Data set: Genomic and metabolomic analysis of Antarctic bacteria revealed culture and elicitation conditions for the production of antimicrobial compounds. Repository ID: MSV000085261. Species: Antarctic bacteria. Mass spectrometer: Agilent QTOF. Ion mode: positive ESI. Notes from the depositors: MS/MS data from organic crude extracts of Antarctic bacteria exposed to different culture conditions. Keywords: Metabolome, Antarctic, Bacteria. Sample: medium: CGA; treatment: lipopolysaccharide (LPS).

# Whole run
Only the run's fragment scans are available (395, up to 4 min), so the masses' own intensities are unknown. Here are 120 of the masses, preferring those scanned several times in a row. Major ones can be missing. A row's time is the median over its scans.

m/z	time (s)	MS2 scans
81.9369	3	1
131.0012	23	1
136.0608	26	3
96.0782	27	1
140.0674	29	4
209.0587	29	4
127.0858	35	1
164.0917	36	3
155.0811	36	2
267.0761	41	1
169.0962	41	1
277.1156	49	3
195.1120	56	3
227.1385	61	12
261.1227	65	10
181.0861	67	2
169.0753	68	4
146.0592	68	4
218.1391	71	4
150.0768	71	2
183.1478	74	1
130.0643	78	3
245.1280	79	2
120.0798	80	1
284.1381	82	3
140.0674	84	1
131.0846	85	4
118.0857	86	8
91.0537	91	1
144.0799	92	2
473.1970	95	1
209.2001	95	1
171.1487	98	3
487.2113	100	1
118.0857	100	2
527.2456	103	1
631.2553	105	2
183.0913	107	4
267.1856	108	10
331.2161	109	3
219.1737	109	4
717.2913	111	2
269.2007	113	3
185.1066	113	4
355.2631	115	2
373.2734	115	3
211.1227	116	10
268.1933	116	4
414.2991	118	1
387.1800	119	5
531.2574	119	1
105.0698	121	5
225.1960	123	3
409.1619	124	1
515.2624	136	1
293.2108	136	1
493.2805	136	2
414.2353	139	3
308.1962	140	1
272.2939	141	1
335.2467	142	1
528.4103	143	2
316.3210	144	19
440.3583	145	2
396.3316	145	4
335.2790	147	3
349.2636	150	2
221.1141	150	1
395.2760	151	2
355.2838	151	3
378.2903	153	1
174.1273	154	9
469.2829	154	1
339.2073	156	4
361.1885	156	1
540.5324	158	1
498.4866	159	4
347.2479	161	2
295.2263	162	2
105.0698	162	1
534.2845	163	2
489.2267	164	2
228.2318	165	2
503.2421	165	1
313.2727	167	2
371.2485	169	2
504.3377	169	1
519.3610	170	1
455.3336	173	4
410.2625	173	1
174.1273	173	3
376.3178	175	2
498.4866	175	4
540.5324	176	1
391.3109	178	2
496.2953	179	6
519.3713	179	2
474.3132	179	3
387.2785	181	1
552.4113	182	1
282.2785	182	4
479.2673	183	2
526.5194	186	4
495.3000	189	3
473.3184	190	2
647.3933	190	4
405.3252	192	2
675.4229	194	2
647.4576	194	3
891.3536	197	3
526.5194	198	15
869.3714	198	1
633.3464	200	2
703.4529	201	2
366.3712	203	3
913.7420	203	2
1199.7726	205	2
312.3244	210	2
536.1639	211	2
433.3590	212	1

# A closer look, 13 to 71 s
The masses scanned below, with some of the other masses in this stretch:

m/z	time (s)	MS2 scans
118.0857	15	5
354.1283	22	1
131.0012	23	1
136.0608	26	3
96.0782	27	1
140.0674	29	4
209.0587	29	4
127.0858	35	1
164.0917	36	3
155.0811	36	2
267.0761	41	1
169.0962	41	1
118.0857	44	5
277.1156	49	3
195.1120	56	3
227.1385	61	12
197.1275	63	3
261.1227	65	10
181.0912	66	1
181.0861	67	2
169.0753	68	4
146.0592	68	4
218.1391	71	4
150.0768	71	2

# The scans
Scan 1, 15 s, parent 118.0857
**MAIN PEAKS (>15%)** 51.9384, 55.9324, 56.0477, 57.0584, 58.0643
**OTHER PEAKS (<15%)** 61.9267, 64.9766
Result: Composition C5H12NO2+; not identified further.
Fragment ions: 58.0643 = C3H8N+ (loss of C2H4O2); 56.0477 = C3H6N+ (loss of C2H6O2)

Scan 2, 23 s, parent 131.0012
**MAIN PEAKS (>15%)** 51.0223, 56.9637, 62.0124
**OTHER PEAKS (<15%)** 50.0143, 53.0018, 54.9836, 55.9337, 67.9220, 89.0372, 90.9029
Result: Reads as inorganic or metal-containing ion.

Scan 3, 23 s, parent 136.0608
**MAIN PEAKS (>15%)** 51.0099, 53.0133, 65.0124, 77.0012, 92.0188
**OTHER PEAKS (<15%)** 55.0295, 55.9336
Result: Composition C5H6N5+; not identified further.
Fragment ions: 65.0124 = C3HN2+ (loss of C2H5N3); 55.0295 = C2H3N2+ (loss of C3H3N3); 53.0133 = C2HN2+ (loss of C3H5N3)

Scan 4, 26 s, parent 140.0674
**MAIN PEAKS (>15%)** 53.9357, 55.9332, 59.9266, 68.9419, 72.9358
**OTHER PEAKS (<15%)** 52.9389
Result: Tentative composition C5H11NNaO2+. This ion alone may not settle the call. Much of the strong signal is not assigned to this ion.

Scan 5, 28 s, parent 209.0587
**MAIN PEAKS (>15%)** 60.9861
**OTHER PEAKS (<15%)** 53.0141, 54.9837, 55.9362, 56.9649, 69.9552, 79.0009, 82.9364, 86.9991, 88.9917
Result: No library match. Ranked ion formulas (unconfirmed): C6H13N2O4S+, score 0.15. Fragments with one fitting formula: 53.0141 C2HN2+.

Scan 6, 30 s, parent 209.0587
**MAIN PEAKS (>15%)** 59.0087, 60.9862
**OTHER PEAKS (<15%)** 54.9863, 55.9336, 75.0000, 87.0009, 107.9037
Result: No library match. Ranked ion formulas (unconfirmed): C6H13N2O4S+, score 0.16.

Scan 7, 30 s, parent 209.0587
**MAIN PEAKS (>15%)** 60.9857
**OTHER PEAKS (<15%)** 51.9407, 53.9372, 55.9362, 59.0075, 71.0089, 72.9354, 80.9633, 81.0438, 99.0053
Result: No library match. Ranked ion formulas (unconfirmed): C6H13N2O4S+, score 0.22.

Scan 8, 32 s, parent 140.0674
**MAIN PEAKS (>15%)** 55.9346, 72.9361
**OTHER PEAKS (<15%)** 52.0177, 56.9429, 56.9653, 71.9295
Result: Reads as inorganic or metal-containing ion.

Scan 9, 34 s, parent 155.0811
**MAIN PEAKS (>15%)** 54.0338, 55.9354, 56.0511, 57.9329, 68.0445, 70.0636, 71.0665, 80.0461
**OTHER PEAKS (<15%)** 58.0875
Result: Ion C7H11N2O2+, likely [M+H]+ of C7H10N2O2; structure open. Much of the strong signal is not assigned to this ion.

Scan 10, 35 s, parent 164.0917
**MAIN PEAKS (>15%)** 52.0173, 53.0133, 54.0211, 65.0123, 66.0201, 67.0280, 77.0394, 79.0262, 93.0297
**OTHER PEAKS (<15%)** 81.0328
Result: [M+H]+ of C7H9N5, probably 6-dimethylaminopurine, CN(C)c1ncnc2nc[nH]c12.
Possible structures for C7H9N5 [M+H]+ (probability): 6-dimethylaminopurine, CN(C)c1ncnc2nc[nH]c12 (0.86); none of these (0.14)
Fragment ions: 67.0280 = C3H3N2+ (loss of C4H7N3); 65.0123 = C3HN2+ (loss of C4H9N3); 53.0133 = C2HN2+; 52.0173 = C3H2N+

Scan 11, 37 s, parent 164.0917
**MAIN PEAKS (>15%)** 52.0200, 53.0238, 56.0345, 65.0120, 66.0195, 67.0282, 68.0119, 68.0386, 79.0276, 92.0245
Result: [M+H]+ of C7H9N5, probably 6-dimethylaminopurine, CN(C)c1ncnc2nc[nH]c12.
Possible structures for C7H9N5 [M+H]+ (probability): 6-dimethylaminopurine, CN(C)c1ncnc2nc[nH]c12 (0.84); none of these (0.16)
Fragment ions: 92.0245 = C4H2N3+ (loss of C3H8N2); 79.0276 = C4H3N2+ (loss of C3H7N3); 67.0282 = C3H3N2+ (loss of C4H7N3); 65.0120 = C3HN2+ (loss of C4H9N3)

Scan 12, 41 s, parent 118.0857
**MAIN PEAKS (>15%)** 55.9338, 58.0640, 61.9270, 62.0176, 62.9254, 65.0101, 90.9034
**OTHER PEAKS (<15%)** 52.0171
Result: Composition C5H12NO2+; not identified further. Much of the strong signal is not assigned to this ion.

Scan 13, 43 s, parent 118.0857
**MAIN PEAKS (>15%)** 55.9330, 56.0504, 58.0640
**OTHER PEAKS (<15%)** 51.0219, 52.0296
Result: Composition C5H12NO2+; not identified further.
Fragment ions: 58.0640 = C3H8N+ (loss of C2H4O2); 56.0504 = C3H6N+ (loss of C2H6O2); 51.0219 = C4H3+

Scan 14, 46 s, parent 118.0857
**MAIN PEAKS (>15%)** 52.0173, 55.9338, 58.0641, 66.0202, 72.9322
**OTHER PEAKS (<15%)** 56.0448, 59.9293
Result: Tentative composition C5H12NO2+. Much of the strong signal is not assigned to this ion.

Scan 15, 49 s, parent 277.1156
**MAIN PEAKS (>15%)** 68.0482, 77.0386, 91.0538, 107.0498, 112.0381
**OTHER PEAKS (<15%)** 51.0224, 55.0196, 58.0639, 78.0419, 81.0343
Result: Tentatively cyclo(3-Hydroxy-Pro-Tyr), O=C1NC(Cc2ccc(O)cc2)C(=O)N2CC(O)CC12 or a related isomer (C14H16N2O4, [M+H]+). Class: Carboxylic acids and derivatives.
Fragment ions: 112.0381 = C5H6NO2+; 107.0498 = C7H7O+; 91.0538 = C7H7+; 81.0343 = C5H5O+; 77.0386 = C6H5+; 68.0482 = C4H6N+; 58.0639 = C3H8N+; 51.0224 = C4H3+

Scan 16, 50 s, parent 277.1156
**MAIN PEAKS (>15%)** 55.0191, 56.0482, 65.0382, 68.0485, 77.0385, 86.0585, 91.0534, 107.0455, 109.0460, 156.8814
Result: Tentatively cyclo(3-Hydroxy-Pro-Tyr), O=C1NC(Cc2ccc(O)cc2)C(=O)N2CC(O)CC12 or a related isomer (C14H16N2O4, [M+H]+). Class: Carboxylic acids and derivatives.
Fragment ions: 107.0455 = C2H7N2O3+; 91.0534 = C7H7+; 86.0585 = C4H8NO+; 77.0385 = C6H5+; 68.0485 = C4H6N+; 65.0382 = C5H5+; 56.0482 = C3H6N+; 55.0191 = C3H3O+

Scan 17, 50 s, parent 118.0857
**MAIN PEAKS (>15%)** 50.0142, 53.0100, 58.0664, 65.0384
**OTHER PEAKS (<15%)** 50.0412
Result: Composition C5H12NO2+; not identified further.
Fragment ions: 65.0384 = C5H5+ (loss of 2 H2O + NH3); 58.0664 = C3H8N+ (loss of C2H4O2)

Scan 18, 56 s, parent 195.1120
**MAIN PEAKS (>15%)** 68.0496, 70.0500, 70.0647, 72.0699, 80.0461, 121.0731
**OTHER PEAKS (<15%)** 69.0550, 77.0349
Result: Tentative composition C10H15N2O2+.
Fragment ions: 70.0647 = C4H8N+; 68.0496 = C4H6N+

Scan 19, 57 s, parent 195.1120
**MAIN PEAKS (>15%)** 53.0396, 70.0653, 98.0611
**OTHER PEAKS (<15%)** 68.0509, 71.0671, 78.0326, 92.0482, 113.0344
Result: [M+H]+ of C10H14N2O2; probably O=C1C2CCCN2C(=O)C2CCCN12 or a near isomer.
Fragment ions: 113.0344 = C4H5N2O2+ (loss of C6H10); 98.0611 = C5H8NO+ (loss of C5H7NO); 92.0482 = C6H6N+; 70.0653 = C4H8N+; 68.0509 = C4H6N+; 53.0396 = C4H5+

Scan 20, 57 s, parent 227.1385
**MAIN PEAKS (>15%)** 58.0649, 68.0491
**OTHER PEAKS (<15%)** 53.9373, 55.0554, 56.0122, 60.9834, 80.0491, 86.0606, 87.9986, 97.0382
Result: Ion C11H19N2O3+, likely [M+H]+ of C11H18N2O3; structure open.
Possible structures for C11H18N2O3 [M+H]+ (probability): cyclo(L-Leu-L-4-Hyp), CC(C)CC1NC(=O)C2CC(O)CN2C1=O (0.08); CC(C)CC1NC(=O)C2C(O)CCN2C1=O (0.04); none of these (0.88)
Fragment ions: 97.0382 = C4H5N2O+; 86.0606 = C4H8NO+; 80.0491 = C5H6N+; 68.0491 = C4H6N+; 58.0649 = C3H8N+; 56.0122 = C2H2NO+; 55.0554 = C4H7+

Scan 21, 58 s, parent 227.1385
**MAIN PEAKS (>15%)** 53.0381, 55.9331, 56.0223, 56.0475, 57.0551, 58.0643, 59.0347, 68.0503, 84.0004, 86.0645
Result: Composition C11H19N2O3+; not identified further. A better scan would help confirm this.

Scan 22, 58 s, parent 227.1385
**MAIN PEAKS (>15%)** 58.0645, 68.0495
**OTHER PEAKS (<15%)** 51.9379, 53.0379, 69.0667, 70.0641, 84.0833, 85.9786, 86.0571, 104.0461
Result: Ion C11H19N2O3+, likely [M+H]+ of C11H18N2O3; structure open.
Possible structures for C11H18N2O3 [M+H]+ (probability): cyclo(L-Leu-L-4-Hyp), CC(C)CC1NC(=O)C2CC(O)CN2C1=O (0.08); CC(C)CC1NC(=O)C2C(O)CCN2C1=O (0.04); none of these (0.88)
Fragment ions: 70.0641 = C4H8N+; 68.0495 = C4H6N+; 58.0645 = C3H8N+; 53.0379 = C4H5+

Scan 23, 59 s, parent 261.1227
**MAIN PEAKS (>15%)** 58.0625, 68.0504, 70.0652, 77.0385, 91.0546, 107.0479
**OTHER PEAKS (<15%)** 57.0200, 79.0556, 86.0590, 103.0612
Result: Tentatively cyclo(tyrosyl-prolyl), O=C1NC(Cc2ccc(O)cc2)C(=O)N2CCCC12 or a related isomer (C14H16N2O3, [M+H]+). Class: Carboxylic acids and derivatives.
Fragment ions: 107.0479 = C7H7O+; 91.0546 = C7H7+; 86.0590 = C4H8NO+; 79.0556 = C6H7+; 77.0385 = C6H5+; 70.0652 = C4H8N+; 68.0504 = C4H6N+

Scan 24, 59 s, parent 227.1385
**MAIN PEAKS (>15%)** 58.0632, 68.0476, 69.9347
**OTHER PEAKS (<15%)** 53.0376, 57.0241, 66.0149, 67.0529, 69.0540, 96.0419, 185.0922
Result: Ion C11H19N2O3+, likely [M+H]+ of C11H18N2O3; structure open. A better scan would help confirm this.
Possible structures for C11H18N2O3 [M+H]+ (probability): CC(C)CC1NC(=O)C2C(O)CCN2C1=O (0.09); cyclo(L-Leu-L-4-Hyp), CC(C)CC1NC(=O)C2CC(O)CN2C1=O (0.08); CCC(C)C1NC(=O)C2C(O)CCN2C1=O (0.06); CCC(C)C1NC(=O)C2CC(O)CN2C1=O (0.03); none of these (0.74)
Fragment ions: 185.0922 = C8H13N2O3+ (loss of C3H6); 68.0476 = C4H6N+; 67.0529 = C5H7+; 53.0376 = C4H5+

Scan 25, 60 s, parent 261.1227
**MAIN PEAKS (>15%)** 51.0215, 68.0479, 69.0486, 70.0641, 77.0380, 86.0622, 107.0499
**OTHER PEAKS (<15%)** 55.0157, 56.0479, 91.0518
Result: Tentatively cyclo(tyrosyl-prolyl), O=C1NC(Cc2ccc(O)cc2)C(=O)N2CCCC12 or a related isomer (C14H16N2O3, [M+H]+).
Fragment ions: 107.0499 = C7H7O+; 77.0380 = C6H5+; 70.0641 = C4H8N+; 68.0479 = C4H6N+; 56.0479 = C3H6N+; 51.0215 = C4H3+

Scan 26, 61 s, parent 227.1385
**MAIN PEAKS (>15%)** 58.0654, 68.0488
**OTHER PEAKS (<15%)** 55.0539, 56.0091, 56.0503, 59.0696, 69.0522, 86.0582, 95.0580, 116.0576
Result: Tentatively cyclo(L-Leu-L-4-Hyp), CC(C)CC1NC(=O)C2CC(O)CN2C1=O or a related isomer (C11H18N2O3, [M+H]+).
Possible structures for C11H18N2O3 [M+H]+ (probability): cyclo(L-Leu-L-4-Hyp), CC(C)CC1NC(=O)C2CC(O)CN2C1=O (0.22); CC(C)CC1NC(=O)C2C(O)CCN2C1=O (0.06); CCC(C)C1NC(=O)C2CC(O)CN2C1=O (0.04); CCC(C)C1NC(=O)C2C(O)CCN2C1=O (0.04); none of these (0.64)
Fragment ions: 86.0582 = C4H8NO+; 68.0488 = C4H6N+; 58.0654 = C3H8N+; 56.0503 = C3H6N+; 55.0539 = C4H7+

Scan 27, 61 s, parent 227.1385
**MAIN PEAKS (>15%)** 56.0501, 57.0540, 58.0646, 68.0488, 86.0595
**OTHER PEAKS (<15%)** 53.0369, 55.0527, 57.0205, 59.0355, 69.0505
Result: Ion C11H19N2O3+, likely [M+H]+ of C11H18N2O3; structure open.
Possible structures for C11H18N2O3 [M+H]+ (probability): CC(C)CC1NC(=O)C2C(O)CCN2C1=O (0.10); cyclo(L-Leu-L-4-Hyp), CC(C)CC1NC(=O)C2CC(O)CN2C1=O (0.09); CCC(C)C1NC(=O)C2C(O)CCN2C1=O (0.06); CCC(C)C1NC(=O)C2CC(O)CN2C1=O (0.04); none of these (0.71)
Fragment ions: 86.0595 = C4H8NO+; 68.0488 = C4H6N+; 58.0646 = C3H8N+; 56.0501 = C3H6N+; 55.0527 = C4H7+; 53.0369 = C4H5+

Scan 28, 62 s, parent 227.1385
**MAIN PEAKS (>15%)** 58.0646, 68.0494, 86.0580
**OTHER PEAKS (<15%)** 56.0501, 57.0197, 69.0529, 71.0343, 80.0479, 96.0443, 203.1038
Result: Tentatively cyclo(L-Leu-L-4-Hyp), CC(C)CC1NC(=O)C2CC(O)CN2C1=O or a related isomer (C11H18N2O3, [M+H]+).
Possible structures for C11H18N2O3 [M+H]+ (probability): cyclo(L-Leu-L-4-Hyp), CC(C)CC1NC(=O)C2CC(O)CN2C1=O (0.22); CC(C)CC1NC(=O)C2C(O)CCN2C1=O (0.06); CCC(C)C1NC(=O)C2CC(O)CN2C1=O (0.04); CCC(C)C1NC(=O)C2C(O)CCN2C1=O (0.04); none of these (0.64)
Fragment ions: 96.0443 = C5H6NO+; 80.0479 = C5H6N+; 68.0494 = C4H6N+; 58.0646 = C3H8N+; 56.0501 = C3H6N+

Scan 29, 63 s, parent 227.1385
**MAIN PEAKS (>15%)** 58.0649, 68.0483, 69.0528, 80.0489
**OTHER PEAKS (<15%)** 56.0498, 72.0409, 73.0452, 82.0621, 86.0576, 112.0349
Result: Ion C11H19N2O3+, likely [M+H]+ of C11H18N2O3; structure open.
Possible structures for C11H18N2O3 [M+H]+ (probability): CC(C)CC1NC(=O)C2C(O)CCN2C1=O (0.10); cyclo(L-Leu-L-4-Hyp), CC(C)CC1NC(=O)C2CC(O)CN2C1=O (0.09); CCC(C)C1NC(=O)C2C(O)CCN2C1=O (0.06); CCC(C)C1NC(=O)C2CC(O)CN2C1=O (0.04); none of these (0.71)
Fragment ions: 80.0489 = C5H6N+; 68.0483 = C4H6N+; 58.0649 = C3H8N+; 56.0498 = C3H6N+

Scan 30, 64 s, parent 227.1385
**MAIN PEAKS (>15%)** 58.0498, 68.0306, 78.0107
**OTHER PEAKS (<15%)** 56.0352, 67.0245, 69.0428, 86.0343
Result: Composition C11H19N2O3+; not identified further. A better scan would help confirm this. Much of the strong signal is not assigned to this ion.

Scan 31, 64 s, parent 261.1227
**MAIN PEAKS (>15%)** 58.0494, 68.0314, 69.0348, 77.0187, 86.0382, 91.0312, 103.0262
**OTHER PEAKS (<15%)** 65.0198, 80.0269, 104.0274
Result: Composition C14H17N2O3+; not identified further. A better scan would help confirm this. Much of the strong signal is not assigned to this ion.

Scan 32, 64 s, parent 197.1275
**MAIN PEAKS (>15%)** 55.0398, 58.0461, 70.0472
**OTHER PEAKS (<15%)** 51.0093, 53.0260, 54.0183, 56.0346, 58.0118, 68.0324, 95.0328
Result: Tentative composition C10H17N2O2+. A better scan would help confirm this. Much of the strong signal is not assigned to this ion.

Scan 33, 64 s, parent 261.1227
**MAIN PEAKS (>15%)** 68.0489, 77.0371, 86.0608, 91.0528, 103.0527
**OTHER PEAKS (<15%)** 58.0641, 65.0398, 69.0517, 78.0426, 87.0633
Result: Ion C14H17N2O3+, likely [M+H]+ of C14H16N2O3; structure open.
Possible structures for C14H16N2O3 [M+H]+ (probability): cyclo(Phe-4-Hyp), O=C1C(Cc2ccccc2)N=C(O)C2CC(O)CN12 (0.34); cyclo(-L-Phe-D-6-Hyp), O=C1C(Cc2ccccc2)N=C(O)C2(O)CCCN12 (0.07); CC12CCC(=O)N1C(Cc1ccccc1)C(=O)N2O (0.06); O=C1NC(Cc2ccccc2)C(=O)N2CCC(O)C12 (0.05); none of these (0.48)
Fragment ions: 103.0527 = C8H7+; 91.0528 = C7H7+; 86.0608 = C4H8NO+; 77.0371 = C6H5+; 68.0489 = C4H6N+; 65.0398 = C5H5+; 58.0641 = C3H8N+

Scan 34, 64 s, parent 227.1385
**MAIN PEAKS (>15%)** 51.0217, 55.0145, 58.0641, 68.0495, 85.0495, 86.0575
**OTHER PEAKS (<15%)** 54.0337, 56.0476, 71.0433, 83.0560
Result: Ion C11H19N2O3+, likely [M+H]+ of C11H18N2O3; structure open.
Possible structures for C11H18N2O3 [M+H]+ (probability): cyclo(L-Leu-L-4-Hyp), CC(C)CC1NC(=O)C2CC(O)CN2C1=O (0.08); CC(C)CC1NC(=O)C2C(O)CCN2C1=O (0.04); none of these (0.88)
Fragment ions: 68.0495 = C4H6N+; 58.0641 = C3H8N+; 56.0476 = C3H6N+; 54.0337 = C3H4N+; 51.0217 = C4H3+

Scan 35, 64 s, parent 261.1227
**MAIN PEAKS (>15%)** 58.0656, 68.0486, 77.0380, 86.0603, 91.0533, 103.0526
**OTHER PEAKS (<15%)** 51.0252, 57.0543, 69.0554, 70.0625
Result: Ion C14H17N2O3+, likely [M+H]+ of C14H16N2O3; structure open. Class: Carboxylic acids and derivatives.
Possible structures for C14H16N2O3 [M+H]+ (probability): cyclo(Phe-4-Hyp), O=C1C(Cc2ccccc2)N=C(O)C2CC(O)CN12 (0.34); cyclo(-L-Phe-D-6-Hyp), O=C1C(Cc2ccccc2)N=C(O)C2(O)CCCN12 (0.07); CC12CCC(=O)N1C(Cc1ccccc1)C(=O)N2O (0.06); O=C1NC(Cc2ccccc2)C(=O)N2CCC(O)C12 (0.05); none of these (0.48)
Fragment ions: 103.0526 = C8H7+; 91.0533 = C7H7+; 86.0603 = C4H8NO+; 77.0380 = C6H5+; 68.0486 = C4H6N+; 58.0656 = C3H8N+

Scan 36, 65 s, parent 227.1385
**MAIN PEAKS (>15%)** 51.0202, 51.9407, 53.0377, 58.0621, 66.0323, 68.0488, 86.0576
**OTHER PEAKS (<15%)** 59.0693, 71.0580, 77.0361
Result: Tentatively cyclo(L-Leu-L-4-Hyp), CC(C)CC1NC(=O)C2CC(O)CN2C1=O or a related isomer (C11H18N2O3, [M+H]+). Class: Carboxylic acids and derivatives. A better scan would help confirm this.
Possible structures for C11H18N2O3 [M+H]+ (probability): cyclo(L-Leu-L-4-Hyp), CC(C)CC1NC(=O)C2CC(O)CN2C1=O (0.21); CC(C)CC1NC(=O)C2C(O)CCN2C1=O (0.05); CCC(C)C1NC(=O)C2CC(O)CN2C1=O (0.04); CCC(C)C1NC(=O)C2C(O)CCN2C1=O (0.04); none of these (0.66)
Fragment ions: 68.0488 = C4H6N+; 66.0323 = C4H4N+; 53.0377 = C4H5+

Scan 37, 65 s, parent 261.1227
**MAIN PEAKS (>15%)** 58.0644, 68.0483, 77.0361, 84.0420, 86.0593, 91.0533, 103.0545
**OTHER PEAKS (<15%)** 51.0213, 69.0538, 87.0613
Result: Ion C14H17N2O3+, likely [M+H]+ of C14H16N2O3; structure open.
Possible structures for C14H16N2O3 [M+H]+ (probability): cyclo(Phe-4-Hyp), O=C1C(Cc2ccccc2)N=C(O)C2CC(O)CN12 (0.33); cyclo(-L-Phe-D-6-Hyp), O=C1C(Cc2ccccc2)N=C(O)C2(O)CCCN12 (0.07); CC12CCC(=O)N1C(Cc1ccccc1)C(=O)N2O (0.06); O=C1NC(Cc2ccccc2)C(=O)N2CCC(O)C12 (0.05); none of these (0.49)
Fragment ions: 103.0545 = C8H7+; 91.0533 = C7H7+; 86.0593 = C4H8NO+; 68.0483 = C4H6N+; 58.0644 = C3H8N+; 51.0213 = C4H3+

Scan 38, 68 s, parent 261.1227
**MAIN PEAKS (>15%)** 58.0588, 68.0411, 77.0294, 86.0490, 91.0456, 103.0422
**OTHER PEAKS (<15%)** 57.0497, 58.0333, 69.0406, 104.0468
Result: Tentative composition C14H17N2O3+. A better scan would help confirm this. Much of the strong signal is not assigned to this ion.

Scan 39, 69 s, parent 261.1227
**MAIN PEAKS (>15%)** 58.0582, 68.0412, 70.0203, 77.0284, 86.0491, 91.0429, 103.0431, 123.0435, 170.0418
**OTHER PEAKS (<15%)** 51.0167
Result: Tentative composition C14H17N2O3+. A better scan would help confirm this. Much of the strong signal is not assigned to this ion.

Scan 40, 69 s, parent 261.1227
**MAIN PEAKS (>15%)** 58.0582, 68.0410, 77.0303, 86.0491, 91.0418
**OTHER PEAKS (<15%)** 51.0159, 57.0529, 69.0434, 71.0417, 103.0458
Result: Tentative composition C14H17N2O3+. A better scan would help confirm this. Much of the strong signal is not assigned to this ion.

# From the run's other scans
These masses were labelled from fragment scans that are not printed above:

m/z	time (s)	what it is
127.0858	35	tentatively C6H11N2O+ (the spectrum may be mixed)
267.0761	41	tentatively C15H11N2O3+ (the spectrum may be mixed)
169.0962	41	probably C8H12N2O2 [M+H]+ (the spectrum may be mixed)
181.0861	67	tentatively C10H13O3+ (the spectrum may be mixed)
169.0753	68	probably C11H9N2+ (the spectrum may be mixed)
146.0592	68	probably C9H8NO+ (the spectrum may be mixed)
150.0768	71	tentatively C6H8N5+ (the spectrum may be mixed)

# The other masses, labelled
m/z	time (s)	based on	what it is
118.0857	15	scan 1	C5H12NO2+
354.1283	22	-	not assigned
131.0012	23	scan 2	probably an inorganic or metal-containing ion
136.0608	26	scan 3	C5H6N5+
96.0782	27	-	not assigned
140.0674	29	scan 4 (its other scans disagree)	tentatively C5H11NNaO2+ (the spectrum may be mixed)
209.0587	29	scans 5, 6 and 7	not assigned
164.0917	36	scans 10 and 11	likely 6-dimethylaminopurine, C7H9N5 [M+H]+
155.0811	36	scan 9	probably C7H10N2O2 [M+H]+ (the spectrum may be mixed)
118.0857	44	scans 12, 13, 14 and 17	probably C5H12NO2+ (the spectrum may be mixed)
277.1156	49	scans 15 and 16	tentatively cyclo(3-Hydroxy-Pro-Tyr) or an isomer, C14H16N2O4 [M+H]+
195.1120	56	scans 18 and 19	likely O=C1C2CCCN2C(=O)C2CCCN12 or an isomer, C10H14N2O2 [M+H]+
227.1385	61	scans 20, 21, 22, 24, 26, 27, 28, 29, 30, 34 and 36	tentatively cyclo(L-Leu-L-4-Hyp) or an isomer, C11H18N2O3 [M+H]+
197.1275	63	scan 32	tentatively C10H17N2O2+ (the spectrum may be mixed)
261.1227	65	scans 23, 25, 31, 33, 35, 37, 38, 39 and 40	tentatively cyclo(tyrosyl-prolyl) or an isomer, C14H16N2O3 [M+H]+
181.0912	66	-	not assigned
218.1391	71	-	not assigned